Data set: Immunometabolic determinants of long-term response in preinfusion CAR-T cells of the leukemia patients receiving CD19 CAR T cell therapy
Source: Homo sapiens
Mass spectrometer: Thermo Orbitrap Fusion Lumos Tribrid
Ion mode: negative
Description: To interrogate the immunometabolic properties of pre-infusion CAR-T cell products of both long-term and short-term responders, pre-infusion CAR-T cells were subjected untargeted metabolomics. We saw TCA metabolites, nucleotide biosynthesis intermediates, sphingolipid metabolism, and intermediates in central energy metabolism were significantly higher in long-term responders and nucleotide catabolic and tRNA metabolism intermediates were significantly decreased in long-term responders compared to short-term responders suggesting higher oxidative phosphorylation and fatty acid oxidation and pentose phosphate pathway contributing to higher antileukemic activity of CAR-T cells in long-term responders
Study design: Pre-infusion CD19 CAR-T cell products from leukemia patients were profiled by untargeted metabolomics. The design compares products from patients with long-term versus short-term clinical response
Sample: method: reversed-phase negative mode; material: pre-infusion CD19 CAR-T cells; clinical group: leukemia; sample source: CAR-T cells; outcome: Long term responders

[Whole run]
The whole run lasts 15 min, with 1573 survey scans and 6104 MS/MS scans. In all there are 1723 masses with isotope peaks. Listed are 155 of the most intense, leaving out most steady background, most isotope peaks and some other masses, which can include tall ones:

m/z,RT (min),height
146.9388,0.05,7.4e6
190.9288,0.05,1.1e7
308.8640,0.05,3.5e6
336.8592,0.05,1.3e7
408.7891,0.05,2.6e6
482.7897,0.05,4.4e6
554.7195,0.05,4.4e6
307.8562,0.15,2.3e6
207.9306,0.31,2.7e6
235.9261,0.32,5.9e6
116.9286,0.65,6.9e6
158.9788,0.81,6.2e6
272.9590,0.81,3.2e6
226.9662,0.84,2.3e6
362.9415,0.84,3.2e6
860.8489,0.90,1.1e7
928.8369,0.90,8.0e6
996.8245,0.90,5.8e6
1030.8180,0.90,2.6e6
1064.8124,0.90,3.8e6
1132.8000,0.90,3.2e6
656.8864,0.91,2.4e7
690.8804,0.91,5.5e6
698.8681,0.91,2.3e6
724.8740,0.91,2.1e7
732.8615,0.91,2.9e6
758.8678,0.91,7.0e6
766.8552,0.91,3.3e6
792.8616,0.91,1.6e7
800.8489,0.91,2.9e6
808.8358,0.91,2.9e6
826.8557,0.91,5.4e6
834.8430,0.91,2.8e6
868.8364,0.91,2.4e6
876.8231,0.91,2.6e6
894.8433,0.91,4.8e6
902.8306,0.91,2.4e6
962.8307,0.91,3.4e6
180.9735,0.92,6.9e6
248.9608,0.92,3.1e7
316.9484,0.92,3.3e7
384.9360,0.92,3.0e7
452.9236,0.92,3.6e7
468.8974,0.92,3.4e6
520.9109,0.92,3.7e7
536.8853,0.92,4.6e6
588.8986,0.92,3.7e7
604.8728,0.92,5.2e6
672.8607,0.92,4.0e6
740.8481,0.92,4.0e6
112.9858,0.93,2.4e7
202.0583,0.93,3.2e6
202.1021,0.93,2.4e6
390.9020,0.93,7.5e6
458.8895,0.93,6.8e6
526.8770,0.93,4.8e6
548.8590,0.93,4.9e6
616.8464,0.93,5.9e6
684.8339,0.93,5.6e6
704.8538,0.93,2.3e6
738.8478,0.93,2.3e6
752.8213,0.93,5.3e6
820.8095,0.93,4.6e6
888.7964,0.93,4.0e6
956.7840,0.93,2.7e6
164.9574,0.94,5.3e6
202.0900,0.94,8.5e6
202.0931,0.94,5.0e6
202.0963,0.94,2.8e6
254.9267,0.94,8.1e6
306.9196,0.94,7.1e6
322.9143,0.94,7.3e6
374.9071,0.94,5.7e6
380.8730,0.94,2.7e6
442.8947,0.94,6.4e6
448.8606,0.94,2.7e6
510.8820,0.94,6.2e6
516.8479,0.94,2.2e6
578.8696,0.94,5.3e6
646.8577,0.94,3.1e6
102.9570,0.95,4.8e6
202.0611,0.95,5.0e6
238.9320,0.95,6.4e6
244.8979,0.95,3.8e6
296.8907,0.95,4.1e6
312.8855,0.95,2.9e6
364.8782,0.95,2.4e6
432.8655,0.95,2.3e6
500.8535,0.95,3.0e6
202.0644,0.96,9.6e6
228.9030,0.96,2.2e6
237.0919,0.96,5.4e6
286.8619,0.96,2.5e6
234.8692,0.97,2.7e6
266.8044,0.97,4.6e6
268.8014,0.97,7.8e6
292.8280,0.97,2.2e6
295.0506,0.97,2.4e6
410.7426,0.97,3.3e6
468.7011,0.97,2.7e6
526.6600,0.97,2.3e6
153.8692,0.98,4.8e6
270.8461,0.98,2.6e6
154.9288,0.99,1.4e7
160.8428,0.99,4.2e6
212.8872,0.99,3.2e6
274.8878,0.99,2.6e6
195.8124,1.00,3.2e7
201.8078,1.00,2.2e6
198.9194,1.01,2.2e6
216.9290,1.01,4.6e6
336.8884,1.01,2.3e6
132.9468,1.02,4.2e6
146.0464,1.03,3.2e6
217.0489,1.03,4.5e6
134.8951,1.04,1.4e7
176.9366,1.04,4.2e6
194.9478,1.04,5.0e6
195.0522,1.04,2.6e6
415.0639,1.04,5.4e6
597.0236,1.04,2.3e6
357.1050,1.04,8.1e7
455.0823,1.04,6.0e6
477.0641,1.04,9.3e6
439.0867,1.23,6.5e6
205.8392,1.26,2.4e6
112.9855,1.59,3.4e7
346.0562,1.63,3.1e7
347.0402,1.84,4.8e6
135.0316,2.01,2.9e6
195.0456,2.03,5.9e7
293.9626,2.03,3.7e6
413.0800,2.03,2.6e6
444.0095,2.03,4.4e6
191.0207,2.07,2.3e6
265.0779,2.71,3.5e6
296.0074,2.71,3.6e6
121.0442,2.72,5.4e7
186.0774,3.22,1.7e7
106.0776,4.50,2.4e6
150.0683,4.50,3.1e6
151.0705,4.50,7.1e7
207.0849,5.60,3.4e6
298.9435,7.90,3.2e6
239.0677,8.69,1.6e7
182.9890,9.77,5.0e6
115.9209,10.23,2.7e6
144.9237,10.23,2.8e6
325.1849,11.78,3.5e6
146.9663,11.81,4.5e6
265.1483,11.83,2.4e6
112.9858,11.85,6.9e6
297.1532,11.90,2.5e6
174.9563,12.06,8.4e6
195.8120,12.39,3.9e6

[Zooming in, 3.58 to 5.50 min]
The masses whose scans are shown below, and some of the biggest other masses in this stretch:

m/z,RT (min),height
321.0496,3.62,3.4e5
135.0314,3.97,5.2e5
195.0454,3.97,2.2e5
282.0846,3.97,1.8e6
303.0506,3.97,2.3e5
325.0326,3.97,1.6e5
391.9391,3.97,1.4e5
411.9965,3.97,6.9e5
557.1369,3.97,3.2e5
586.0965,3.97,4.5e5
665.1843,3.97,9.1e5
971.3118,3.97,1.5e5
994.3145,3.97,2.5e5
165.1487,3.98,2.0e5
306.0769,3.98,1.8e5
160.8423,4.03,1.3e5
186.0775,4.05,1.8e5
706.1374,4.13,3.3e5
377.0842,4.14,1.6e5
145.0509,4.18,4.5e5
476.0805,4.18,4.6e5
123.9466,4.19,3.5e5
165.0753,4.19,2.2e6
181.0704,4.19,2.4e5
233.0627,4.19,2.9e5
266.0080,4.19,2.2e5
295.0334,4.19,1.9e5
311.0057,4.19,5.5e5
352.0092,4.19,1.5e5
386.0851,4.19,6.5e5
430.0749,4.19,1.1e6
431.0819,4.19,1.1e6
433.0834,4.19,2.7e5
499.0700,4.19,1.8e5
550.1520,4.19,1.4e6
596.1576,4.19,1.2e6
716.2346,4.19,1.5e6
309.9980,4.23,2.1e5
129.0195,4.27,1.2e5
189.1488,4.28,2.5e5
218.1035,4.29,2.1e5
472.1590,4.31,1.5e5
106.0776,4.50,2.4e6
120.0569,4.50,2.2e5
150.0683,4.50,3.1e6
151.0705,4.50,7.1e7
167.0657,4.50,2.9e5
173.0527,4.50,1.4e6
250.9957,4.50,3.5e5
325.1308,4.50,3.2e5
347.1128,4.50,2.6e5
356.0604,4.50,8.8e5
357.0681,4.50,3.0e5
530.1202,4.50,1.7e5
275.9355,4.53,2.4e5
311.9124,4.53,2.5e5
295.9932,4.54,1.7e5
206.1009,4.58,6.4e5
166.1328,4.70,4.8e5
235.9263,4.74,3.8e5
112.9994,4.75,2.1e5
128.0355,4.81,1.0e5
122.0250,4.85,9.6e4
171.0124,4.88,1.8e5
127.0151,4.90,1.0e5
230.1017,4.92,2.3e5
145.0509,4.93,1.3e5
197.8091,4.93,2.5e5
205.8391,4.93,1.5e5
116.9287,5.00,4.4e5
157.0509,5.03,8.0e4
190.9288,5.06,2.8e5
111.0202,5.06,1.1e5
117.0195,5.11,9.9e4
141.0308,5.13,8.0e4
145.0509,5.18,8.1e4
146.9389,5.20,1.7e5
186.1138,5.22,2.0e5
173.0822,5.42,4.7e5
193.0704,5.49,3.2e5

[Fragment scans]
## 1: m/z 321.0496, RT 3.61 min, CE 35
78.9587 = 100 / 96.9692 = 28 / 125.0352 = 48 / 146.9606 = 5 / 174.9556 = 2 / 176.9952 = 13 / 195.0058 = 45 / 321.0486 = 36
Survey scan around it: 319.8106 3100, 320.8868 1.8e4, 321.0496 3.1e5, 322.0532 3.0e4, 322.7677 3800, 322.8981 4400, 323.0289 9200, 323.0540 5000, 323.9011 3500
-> Putatively Thymidine 5'-monophosphate (C10H15N2O8P, [M-H]-): C(OP(=O)(O)O)C1OC(n2cc(C)c(=O)[nH]c2=O)CC1O. Compound class: Nucleosides, nucleotides, and analogues > Pyrimidine nucleotides.
Assigned peaks: 321.0486 precursor; 195.0058 C5H8O6P- (piece *C1CC(O)C(COP(=O)(O)O)O1); 176.9952 C5H6O5P-; 125.0352 C5H5N2O2- (piece *n1cc(C)c(=O)[nH]c1=O); 96.9692 H2O4P- dihydrogen phosphate; 78.9587 O3P- metaphosphate

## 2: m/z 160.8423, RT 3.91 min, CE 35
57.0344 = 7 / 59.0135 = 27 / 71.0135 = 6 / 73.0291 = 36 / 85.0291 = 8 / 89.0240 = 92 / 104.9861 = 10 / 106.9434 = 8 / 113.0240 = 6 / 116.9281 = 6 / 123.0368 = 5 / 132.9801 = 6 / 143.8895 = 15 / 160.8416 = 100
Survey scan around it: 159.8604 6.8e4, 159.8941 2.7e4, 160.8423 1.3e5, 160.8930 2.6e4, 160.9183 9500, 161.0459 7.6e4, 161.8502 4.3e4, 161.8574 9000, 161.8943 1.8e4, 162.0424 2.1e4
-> No annotation.

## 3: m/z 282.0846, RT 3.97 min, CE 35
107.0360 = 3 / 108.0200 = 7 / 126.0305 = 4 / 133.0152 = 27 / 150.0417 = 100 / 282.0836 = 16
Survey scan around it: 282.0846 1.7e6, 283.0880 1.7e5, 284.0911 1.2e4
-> [M-H]- of Guanosine (C10H13N5O5); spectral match. N=c1nc(O)c2ncn(C3OC(CO)C(O)C3O)c2[nH]1. Class: Nucleosides, nucleotides, and analogues > Purine nucleosides.
Assigned peaks: 282.0836 precursor; 150.0417 C5H4N5O- (piece *n1cnc2c(O)nc(=N)[nH]c21); 126.0305 C4H4N3O2-; 108.0200 C4H2N3O-; 107.0360 C4H3N4-

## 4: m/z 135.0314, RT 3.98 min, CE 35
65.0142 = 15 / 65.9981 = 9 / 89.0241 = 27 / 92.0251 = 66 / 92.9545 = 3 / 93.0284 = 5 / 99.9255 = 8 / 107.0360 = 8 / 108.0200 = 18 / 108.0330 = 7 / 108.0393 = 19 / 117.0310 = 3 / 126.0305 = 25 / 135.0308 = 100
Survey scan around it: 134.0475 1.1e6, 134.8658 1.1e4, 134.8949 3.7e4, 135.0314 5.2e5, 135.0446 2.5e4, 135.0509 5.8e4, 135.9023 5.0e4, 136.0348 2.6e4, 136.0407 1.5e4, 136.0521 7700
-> The ion is C5H3N4O-. May be an in-source fragment. (p = 1.00).
Assigned peaks: 135.0308 precursor; 108.0200 C4H2N3O-; 107.0360 C4H3N4-; 92.0251 C4H2N3-; 65.9981 C3NO-; 65.0142 C3HN2-

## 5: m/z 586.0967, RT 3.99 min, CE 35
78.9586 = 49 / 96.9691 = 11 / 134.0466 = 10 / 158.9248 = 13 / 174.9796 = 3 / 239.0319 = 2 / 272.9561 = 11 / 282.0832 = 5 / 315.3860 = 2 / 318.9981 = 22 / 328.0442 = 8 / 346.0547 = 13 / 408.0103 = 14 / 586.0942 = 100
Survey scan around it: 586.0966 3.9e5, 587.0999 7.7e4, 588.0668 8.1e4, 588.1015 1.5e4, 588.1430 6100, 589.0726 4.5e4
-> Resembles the [M-H]- spectrum of Adenosine 5'-diphosphoribose (Nc1ncnc2c1ncn2C1OC(COP(=O)(O)OP(=O)(O)OCC(O)C(O)C(O)C=O)C(O)C1O, m/z 558.0644); the precursor differs by +C2H4. So [M-H]- of C17H27N5O14P2. The link is tentative.
Assigned peaks: 586.0942 precursor; 272.9561 C5H7O9P2-; 239.0319 C7H12O7P-; 134.0466 C5H4N5-; 96.9691 H2O4P-; 78.9586 O3P-

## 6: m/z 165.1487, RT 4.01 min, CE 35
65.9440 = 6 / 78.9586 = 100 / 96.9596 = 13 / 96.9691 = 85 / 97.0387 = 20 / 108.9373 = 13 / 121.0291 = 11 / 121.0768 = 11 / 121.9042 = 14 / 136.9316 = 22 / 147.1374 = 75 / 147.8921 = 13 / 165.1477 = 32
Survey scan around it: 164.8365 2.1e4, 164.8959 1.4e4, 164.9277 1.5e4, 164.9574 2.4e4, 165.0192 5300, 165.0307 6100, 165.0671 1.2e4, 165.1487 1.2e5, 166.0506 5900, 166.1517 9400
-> Precursor loses H2O to 147.1374.

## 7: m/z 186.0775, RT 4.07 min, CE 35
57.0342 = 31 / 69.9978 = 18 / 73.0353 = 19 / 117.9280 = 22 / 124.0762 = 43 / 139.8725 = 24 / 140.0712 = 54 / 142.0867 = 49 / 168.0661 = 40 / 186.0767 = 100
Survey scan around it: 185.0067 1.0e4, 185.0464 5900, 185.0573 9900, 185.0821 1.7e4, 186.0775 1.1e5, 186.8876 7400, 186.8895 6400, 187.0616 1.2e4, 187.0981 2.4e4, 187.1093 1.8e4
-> The ion is C8H12NO4-. (p = 0.99).
Assigned peaks: 186.0767 precursor; 168.0661 C8H10NO3-; 142.0867 C7H12NO2-; 140.0712 C7H10NO2-; 124.0762 C7H10NO-; 57.0342 C3H5O-

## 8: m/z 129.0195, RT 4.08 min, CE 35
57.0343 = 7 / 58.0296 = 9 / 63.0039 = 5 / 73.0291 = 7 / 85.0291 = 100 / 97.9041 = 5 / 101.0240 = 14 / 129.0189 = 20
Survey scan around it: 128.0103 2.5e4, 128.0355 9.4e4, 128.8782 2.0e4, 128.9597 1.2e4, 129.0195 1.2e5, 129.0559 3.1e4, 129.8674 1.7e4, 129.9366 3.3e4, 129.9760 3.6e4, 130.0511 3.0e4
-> Ion C5H5O4-, likely [M-H]- of C5H6O4; structure open. (p = 0.97).
Chance of each structure for C5H6O4 [M-H]-: 37% Citraconic acid, CC(=CC(=O)O)C(=O)O; 7% 2-methyl-3,4-dioxobutanoic acid, CC(C(=O)O)C(=O)C=O; 4% O=C1CCC(C(=O)O)O1; 4% 2,5-dioxopentanoic acid, O=CCCC(=O)C(=O)O; 48% something else
Assigned peaks: 129.0189 precursor; 101.0240 C4H5O3-; 85.0291 C4H5O2-; 73.0291 C3H5O2-; 57.0343 C3H5O-

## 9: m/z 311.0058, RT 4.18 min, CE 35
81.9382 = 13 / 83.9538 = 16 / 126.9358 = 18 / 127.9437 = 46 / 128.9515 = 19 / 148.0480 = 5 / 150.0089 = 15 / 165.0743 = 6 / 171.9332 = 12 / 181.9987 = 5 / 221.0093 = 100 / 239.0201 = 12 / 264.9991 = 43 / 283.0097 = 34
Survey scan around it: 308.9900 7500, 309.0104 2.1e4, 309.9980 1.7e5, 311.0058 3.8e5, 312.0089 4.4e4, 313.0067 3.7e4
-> Precursor loses CO to 283.0097, CH2O2 to 264.9991.

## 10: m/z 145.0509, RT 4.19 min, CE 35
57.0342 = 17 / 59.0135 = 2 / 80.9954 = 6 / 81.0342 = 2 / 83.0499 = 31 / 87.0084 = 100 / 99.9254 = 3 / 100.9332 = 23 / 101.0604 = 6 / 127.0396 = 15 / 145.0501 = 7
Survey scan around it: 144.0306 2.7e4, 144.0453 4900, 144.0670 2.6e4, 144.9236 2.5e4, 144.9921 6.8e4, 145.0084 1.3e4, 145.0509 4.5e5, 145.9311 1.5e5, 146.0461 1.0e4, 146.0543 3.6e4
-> The ion is C6H9O4-. (p = 1.00).
Assigned peaks: 145.0501 precursor; 127.0396 C6H7O3-; 101.0604 C5H9O2-; 87.0084 C3H3O3-; 83.0499 C5H7O-; 57.0342 C3H5O-

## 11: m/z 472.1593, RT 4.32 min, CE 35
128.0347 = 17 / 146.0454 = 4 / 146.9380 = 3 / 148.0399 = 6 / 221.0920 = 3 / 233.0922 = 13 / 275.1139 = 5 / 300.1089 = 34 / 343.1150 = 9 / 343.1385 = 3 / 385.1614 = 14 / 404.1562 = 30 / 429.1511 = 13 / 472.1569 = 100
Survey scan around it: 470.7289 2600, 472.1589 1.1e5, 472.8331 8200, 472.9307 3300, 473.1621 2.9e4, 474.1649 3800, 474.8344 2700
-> Ion C20H22N7O7-, likely [M-H]- of C20H23N7O7; structure open. (p = 0.97). Likely class: Carboxylic acids and derivatives.
Chance of each structure for C20H23N7O7 [M-H]-: 14% N=c1nc(O)c2c([nH]1)N=CC(CNc1ccc(C(=O)NC(CCC(=O)O)C(=O)O)cc1)N2CO; 7% CN1C(=O)c2nc(N)nc(=O)n2CC1CNc1ccc(C(=O)NC(CCC(=O)O)C(=O)O)cc1; 4% Nc1nc(O)c2c(n1)NC(CNc1ccc(C(=O)NC(CCC(=O)O)C(=O)O)cc1)CN2C=O; 75% something else
Assigned peaks: 472.1569 precursor; 429.1511 C19H21N6O6-; 404.1562 C18H22N5O6-; 385.1614 C18H21N6O4-; 343.1150 C15H15N6O4-; 300.1089 C14H14N5O3-; 275.1139 C13H15N4O3-; 233.0922 C12H13N2O3-; 221.0920 C11H13N2O3-; 148.0399 C8H6NO2-; 146.0454 C5H8NO4-; 128.0347 C5H6NO3-

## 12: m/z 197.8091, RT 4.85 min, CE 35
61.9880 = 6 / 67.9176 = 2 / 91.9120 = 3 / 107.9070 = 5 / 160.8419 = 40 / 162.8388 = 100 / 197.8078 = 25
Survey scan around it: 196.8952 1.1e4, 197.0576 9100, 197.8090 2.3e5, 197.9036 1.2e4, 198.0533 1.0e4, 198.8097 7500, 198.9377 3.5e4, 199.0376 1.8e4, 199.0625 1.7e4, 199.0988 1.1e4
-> Reads as inorganic or metal-containing ion. A better scan would help confirm this. (p = 0.78)

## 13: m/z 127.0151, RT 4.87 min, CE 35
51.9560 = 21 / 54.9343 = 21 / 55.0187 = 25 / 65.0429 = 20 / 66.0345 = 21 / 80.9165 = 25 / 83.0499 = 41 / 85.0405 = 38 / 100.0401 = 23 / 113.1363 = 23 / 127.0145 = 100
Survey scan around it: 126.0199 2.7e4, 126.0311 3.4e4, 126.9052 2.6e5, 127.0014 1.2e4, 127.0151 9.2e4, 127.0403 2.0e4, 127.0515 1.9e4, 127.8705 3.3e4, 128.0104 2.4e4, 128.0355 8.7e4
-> Tentative composition C4H3N2O3-. The spectrum may be mixed.

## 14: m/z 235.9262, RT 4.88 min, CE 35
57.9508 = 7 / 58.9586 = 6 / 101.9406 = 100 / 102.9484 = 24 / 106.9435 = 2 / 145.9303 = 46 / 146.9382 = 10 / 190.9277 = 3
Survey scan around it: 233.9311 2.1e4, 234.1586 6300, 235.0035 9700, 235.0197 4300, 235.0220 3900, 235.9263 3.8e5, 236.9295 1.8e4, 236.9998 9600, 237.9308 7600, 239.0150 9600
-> Reads as inorganic or metal-containing ion. (p = 0.80)

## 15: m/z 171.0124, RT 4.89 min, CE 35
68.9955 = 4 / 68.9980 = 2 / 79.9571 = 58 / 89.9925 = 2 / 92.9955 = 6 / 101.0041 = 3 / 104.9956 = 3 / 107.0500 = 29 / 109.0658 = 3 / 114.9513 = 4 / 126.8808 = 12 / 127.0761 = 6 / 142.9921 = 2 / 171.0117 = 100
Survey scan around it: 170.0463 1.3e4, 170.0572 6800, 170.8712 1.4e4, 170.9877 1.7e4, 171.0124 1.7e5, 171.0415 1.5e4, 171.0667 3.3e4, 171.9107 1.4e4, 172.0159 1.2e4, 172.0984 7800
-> Tentatively p-Toluenesulfonic acid, Cc1ccc(S(=O)(=O)O)cc1 (C7H8O3S, [M-H]-). (p = 0.69). Likely class: Benzene and substituted derivatives.
Chance of each structure for C7H8O3S [M-H]-: 69% p-Toluenesulfonic acid, Cc1ccc(S(=O)(=O)O)cc1; 16% 2-Methylbenzenesulfonic acid, Cc1ccccc1S(=O)(=O)O; 6% 3-methylbenzenesulfonic acid, Cc1cccc(S(=O)(=O)O)c1; 9% something else
Assigned peaks: 171.0117 precursor; 107.0500 C7H7O-

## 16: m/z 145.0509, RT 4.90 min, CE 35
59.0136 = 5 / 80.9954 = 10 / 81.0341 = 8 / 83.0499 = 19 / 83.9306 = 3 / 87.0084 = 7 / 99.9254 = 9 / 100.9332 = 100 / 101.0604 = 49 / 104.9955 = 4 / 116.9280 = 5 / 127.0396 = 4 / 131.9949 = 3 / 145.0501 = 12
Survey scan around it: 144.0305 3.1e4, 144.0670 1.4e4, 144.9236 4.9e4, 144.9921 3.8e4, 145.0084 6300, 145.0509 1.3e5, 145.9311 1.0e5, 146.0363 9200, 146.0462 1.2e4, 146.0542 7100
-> The ion is C6H9O4-. Some main peaks are unassigned, so the spectrum may be mixed.

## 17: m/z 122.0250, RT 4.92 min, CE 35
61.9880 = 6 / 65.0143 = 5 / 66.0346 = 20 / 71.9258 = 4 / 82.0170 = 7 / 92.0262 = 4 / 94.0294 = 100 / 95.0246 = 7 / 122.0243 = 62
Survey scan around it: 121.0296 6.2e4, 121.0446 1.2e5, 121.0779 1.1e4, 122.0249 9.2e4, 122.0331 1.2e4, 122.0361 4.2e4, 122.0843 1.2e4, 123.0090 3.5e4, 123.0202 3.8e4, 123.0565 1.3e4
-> Ion C6H4NO2-, likely [M-H]- of C6H5NO2; structure open. (p = 0.98).
Chance of each structure for C6H5NO2 [M-H]-: 11% 1H-pyrrole-2,5-dicarbaldehyde, O=Cc1ccc(C=O)[nH]1; 11% 1H-pyrrole-2,4-dicarbaldehyde, O=Cc1c[nH]c(C=O)c1; 4% 1H-pyrrole-2,3-dicarbaldehyde, O=Cc1cc[nH]c1C=O; 74% something else
Assigned peaks: 122.0243 precursor; 94.0294 C5H4NO-; 66.0346 C4H4N-

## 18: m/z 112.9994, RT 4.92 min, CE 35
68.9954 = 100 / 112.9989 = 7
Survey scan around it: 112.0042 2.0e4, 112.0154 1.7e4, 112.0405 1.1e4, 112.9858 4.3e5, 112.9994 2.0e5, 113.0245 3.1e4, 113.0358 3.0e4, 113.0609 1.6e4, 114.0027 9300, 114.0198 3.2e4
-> The ion is C3HN2O3-. Some main peaks are unassigned, so the spectrum may be mixed. The spectrum may be mixed.

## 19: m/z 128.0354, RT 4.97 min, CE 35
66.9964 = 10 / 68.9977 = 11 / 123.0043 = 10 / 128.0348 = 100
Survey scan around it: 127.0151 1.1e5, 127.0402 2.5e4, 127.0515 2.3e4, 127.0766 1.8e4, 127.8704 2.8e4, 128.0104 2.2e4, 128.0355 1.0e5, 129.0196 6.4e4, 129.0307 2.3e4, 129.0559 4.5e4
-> The ion is C5H6NO3-.

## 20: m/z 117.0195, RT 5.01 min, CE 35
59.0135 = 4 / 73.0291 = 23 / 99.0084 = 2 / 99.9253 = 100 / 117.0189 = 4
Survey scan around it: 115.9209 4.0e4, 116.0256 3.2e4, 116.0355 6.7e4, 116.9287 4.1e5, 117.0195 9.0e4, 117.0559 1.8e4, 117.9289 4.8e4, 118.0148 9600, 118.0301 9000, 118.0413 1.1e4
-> Ion C4H5O4-, likely [M-H]- of C4H6O4; structure open. The spectrum may be mixed.

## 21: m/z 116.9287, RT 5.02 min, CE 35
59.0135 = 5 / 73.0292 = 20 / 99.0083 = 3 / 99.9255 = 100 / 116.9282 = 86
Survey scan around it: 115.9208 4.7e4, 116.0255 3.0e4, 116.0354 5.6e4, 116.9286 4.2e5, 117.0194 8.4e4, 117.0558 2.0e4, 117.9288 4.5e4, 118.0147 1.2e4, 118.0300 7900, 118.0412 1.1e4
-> Reads as inorganic or metal-containing ion. A better scan would help confirm this. (p = 0.78)

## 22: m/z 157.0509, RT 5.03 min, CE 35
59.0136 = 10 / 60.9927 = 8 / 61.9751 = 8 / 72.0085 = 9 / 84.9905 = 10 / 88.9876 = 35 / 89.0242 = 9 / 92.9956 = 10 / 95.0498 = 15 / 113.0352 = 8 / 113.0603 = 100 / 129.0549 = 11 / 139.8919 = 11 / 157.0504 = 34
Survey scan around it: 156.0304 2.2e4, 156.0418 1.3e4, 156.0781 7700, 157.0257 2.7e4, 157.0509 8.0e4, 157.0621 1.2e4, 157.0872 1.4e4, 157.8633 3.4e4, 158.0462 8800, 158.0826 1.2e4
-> Tentative composition C7H9O4-. (p = 0.90).
Chance of each structure for C7H10O4 [M-H]-: 8% 2-Propylidenebutanedioic acid, CCC=C(CC(=O)O)C(=O)O; 7% hept-2-enedioic acid, O=C(O)C=CCCCC(=O)O; 85% something else
Assigned peaks: 157.0504 precursor; 129.0549 C6H9O3-; 113.0603 C6H9O2-; 95.0498 C6H7O-; 89.0242 C3H5O3-; 88.9876 C2HO4-; 60.9927 CHO3-; 59.0136 C2H3O2-

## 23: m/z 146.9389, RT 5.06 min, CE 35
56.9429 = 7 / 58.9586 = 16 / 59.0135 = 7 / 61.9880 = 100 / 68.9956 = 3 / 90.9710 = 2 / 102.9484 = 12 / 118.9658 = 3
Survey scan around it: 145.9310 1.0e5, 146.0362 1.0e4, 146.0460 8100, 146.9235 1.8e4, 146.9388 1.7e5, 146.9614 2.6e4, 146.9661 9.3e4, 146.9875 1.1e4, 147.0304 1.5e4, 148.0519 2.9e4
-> Unassigned. The spectrum may be mixed.

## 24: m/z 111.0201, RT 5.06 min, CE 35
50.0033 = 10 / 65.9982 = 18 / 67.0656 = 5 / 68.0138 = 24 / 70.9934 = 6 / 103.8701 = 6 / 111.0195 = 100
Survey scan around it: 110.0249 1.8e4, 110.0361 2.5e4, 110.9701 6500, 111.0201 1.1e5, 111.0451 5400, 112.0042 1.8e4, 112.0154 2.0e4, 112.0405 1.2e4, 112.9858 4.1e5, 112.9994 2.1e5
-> Ion C4H3N2O2-, likely [M-H]- of C4H4N2O2; structure open. (p = 0.96).
Assigned peaks: 111.0195 precursor; 68.0138 C3H2NO-; 65.9982 C3NO-; 50.0033 C3N-

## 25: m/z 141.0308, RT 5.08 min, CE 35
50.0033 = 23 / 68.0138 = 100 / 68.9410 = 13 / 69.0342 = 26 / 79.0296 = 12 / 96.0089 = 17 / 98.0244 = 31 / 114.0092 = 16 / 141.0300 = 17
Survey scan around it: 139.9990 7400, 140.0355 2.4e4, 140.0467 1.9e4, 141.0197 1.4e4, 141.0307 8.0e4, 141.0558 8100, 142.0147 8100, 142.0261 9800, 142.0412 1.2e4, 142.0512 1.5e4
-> Ion C5H5N2O3-, likely [M-H]- of C5H6N2O3; structure open. (p = 0.97).
Chance of each structure for C5H6N2O3 [M-H]-: 18% 5-hydroxymethyluracil, OCc1cnc(O)nc1O; 3% 1-(hydroxymethyl)pyrimidine-2,4-dione, O=c1ccn(CO)c(=O)[nH]1; 79% something else
Assigned peaks: 141.0300 precursor; 98.0244 C4H4NO2-; 96.0089 C4H2NO2-; 79.0296 C4H3N2-; 69.0342 C4H5O-; 68.0138 C3H2NO-; 50.0033 C3N-

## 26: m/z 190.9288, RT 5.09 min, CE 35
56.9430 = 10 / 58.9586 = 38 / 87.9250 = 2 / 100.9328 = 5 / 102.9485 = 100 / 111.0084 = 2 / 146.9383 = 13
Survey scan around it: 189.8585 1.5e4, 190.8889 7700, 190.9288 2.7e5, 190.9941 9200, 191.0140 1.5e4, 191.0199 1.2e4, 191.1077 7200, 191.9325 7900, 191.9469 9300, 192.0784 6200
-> Reads as inorganic or metal-containing ion. (p = 0.80)

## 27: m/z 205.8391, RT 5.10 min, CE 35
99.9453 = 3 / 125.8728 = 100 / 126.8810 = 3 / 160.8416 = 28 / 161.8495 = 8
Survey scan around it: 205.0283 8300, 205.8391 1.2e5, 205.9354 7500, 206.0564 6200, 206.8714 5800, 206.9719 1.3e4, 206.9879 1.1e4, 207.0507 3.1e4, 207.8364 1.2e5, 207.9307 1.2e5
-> Reads as inorganic or metal-containing ion. (p = 0.80)

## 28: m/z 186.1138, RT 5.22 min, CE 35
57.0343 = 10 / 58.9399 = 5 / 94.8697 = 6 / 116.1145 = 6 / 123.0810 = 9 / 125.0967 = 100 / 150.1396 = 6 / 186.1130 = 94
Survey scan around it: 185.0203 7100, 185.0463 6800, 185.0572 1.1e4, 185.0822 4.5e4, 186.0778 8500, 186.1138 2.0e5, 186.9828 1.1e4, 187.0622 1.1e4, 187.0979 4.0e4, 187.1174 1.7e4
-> Ion C9H16NO3-, likely [M-H]- of C9H17NO3; structure open. (p = 0.77).
Chance of each structure for C9H17NO3 [M-H]-: 17% 2-Amino-8-oxononanoic acid, CC(=O)CCCCCC(N)C(=O)O; 6% 9-amino-9-oxononanoic acid, NC(=O)CCCCCCCC(=O)O; 4% 3-aminooxy-3-cyclohexylpropanoic acid, NOC(CC(=O)O)C1CCCCC1; 73% something else
Assigned peaks: 186.1130 precursor; 125.0967 C8H13O-; 123.0810 C8H11O-; 57.0343 C3H5O-

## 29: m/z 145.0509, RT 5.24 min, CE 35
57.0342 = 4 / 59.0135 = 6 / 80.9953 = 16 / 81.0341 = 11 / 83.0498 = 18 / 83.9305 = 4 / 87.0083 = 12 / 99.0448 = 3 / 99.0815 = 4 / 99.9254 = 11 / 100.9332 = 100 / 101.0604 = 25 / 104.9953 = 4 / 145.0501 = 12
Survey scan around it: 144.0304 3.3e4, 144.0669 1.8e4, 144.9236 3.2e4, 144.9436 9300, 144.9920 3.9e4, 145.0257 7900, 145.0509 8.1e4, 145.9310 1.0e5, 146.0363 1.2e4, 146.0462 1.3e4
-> The ion is C6H9O4-. Some main peaks are unassigned, so the spectrum may be mixed. The spectrum may be mixed.

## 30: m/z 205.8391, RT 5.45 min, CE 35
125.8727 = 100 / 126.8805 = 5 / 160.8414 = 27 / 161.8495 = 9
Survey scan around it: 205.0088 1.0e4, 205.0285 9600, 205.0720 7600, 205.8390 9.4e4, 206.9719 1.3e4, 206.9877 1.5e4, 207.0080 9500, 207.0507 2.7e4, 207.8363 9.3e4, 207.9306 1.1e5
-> Reads as inorganic or metal-containing ion. (p = 0.80)

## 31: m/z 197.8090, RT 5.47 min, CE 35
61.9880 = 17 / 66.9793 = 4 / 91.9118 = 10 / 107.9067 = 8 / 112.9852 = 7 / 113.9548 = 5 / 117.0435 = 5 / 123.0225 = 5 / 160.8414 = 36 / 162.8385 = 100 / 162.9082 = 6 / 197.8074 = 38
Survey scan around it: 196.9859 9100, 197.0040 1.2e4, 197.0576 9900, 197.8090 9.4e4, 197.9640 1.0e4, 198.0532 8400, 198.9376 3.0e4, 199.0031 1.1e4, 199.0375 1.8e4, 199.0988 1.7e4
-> Reads as inorganic or metal-containing ion. A better scan would help confirm this. (p = 0.78)

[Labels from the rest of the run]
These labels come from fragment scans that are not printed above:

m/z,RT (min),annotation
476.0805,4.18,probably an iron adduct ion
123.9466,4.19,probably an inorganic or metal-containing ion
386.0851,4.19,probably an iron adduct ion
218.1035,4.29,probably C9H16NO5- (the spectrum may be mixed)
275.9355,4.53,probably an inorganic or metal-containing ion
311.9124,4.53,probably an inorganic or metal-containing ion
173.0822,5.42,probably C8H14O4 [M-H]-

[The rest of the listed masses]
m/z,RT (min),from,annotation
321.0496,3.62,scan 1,"putatively Thymidine 5'-monophosphate, C10H15N2O8P [M-H]-"
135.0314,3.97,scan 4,C5H3N4O-
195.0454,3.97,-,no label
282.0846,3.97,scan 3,"putatively Guanosine, C10H13N5O5 [M-H]-"
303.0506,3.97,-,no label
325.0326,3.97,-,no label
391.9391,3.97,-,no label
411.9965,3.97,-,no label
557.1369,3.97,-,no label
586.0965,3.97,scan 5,probably C17H27N5O14P2 [M-H]-
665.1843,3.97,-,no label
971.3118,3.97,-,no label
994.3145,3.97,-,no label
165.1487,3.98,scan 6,no label
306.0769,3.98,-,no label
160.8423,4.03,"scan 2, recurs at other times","no label (perhaps background, or a peak's tail)"
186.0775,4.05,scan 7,C8H12NO4-
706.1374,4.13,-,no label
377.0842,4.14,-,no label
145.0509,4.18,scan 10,C6H9O4-
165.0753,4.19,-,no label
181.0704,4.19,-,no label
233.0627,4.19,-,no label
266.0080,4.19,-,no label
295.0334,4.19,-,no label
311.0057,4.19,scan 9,no label
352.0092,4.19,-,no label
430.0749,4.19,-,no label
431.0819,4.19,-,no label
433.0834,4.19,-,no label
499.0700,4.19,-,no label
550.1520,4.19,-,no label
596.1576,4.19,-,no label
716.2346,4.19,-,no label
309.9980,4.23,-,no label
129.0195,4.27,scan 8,probably C5H6O4 [M-H]-
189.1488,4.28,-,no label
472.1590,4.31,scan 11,probably C20H23N7O7 [M-H]-
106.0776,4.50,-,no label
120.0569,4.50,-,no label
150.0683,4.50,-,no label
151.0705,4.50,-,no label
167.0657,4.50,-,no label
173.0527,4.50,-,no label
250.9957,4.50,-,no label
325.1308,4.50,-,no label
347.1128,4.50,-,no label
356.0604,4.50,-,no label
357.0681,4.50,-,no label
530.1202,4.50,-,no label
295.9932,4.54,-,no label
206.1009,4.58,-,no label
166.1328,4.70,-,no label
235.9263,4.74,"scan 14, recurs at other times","probably an inorganic or metal-containing ion (perhaps background, or a peak's tail)"
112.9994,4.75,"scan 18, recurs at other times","probably C3HN2O3- (the spectrum may be mixed) (perhaps background, or a peak's tail)"
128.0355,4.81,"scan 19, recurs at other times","probably C5H6NO3- (perhaps background, or a peak's tail)"
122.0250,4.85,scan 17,probably C6H5NO2 [M-H]-
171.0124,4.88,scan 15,"tentatively p-Toluenesulfonic acid, C7H8O3S [M-H]-, usually a lab contaminant"
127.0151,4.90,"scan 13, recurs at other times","tentatively C4H3N2O3- (the spectrum may be mixed) (perhaps background, or a peak's tail)"
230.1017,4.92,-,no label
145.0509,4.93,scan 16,probably C6H9O4- (the spectrum may be mixed)
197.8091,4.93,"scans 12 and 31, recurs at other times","probably an inorganic or metal-containing ion (perhaps background, or a peak's tail)"
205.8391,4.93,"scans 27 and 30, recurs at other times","probably an inorganic or metal-containing ion (perhaps background, or a peak's tail)"
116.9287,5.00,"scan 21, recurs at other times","probably an inorganic or metal-containing ion (perhaps background, or a peak's tail)"
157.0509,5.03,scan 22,tentatively C7H9O4-
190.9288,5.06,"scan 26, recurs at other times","probably an inorganic or metal-containing ion (perhaps background, or a peak's tail)"
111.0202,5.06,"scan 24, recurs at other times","probably C4H4N2O2 [M-H]- (perhaps background, or a peak's tail)"
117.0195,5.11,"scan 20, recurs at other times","probably C4H6O4 [M-H]- (the spectrum may be mixed) (perhaps background, or a peak's tail)"
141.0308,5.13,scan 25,probably C5H6N2O3 [M-H]-
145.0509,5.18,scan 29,probably C6H9O4- (the spectrum may be mixed)
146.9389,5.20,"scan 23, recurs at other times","no label (perhaps background, or a peak's tail)"
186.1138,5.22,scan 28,probably C9H17NO3 [M-H]-
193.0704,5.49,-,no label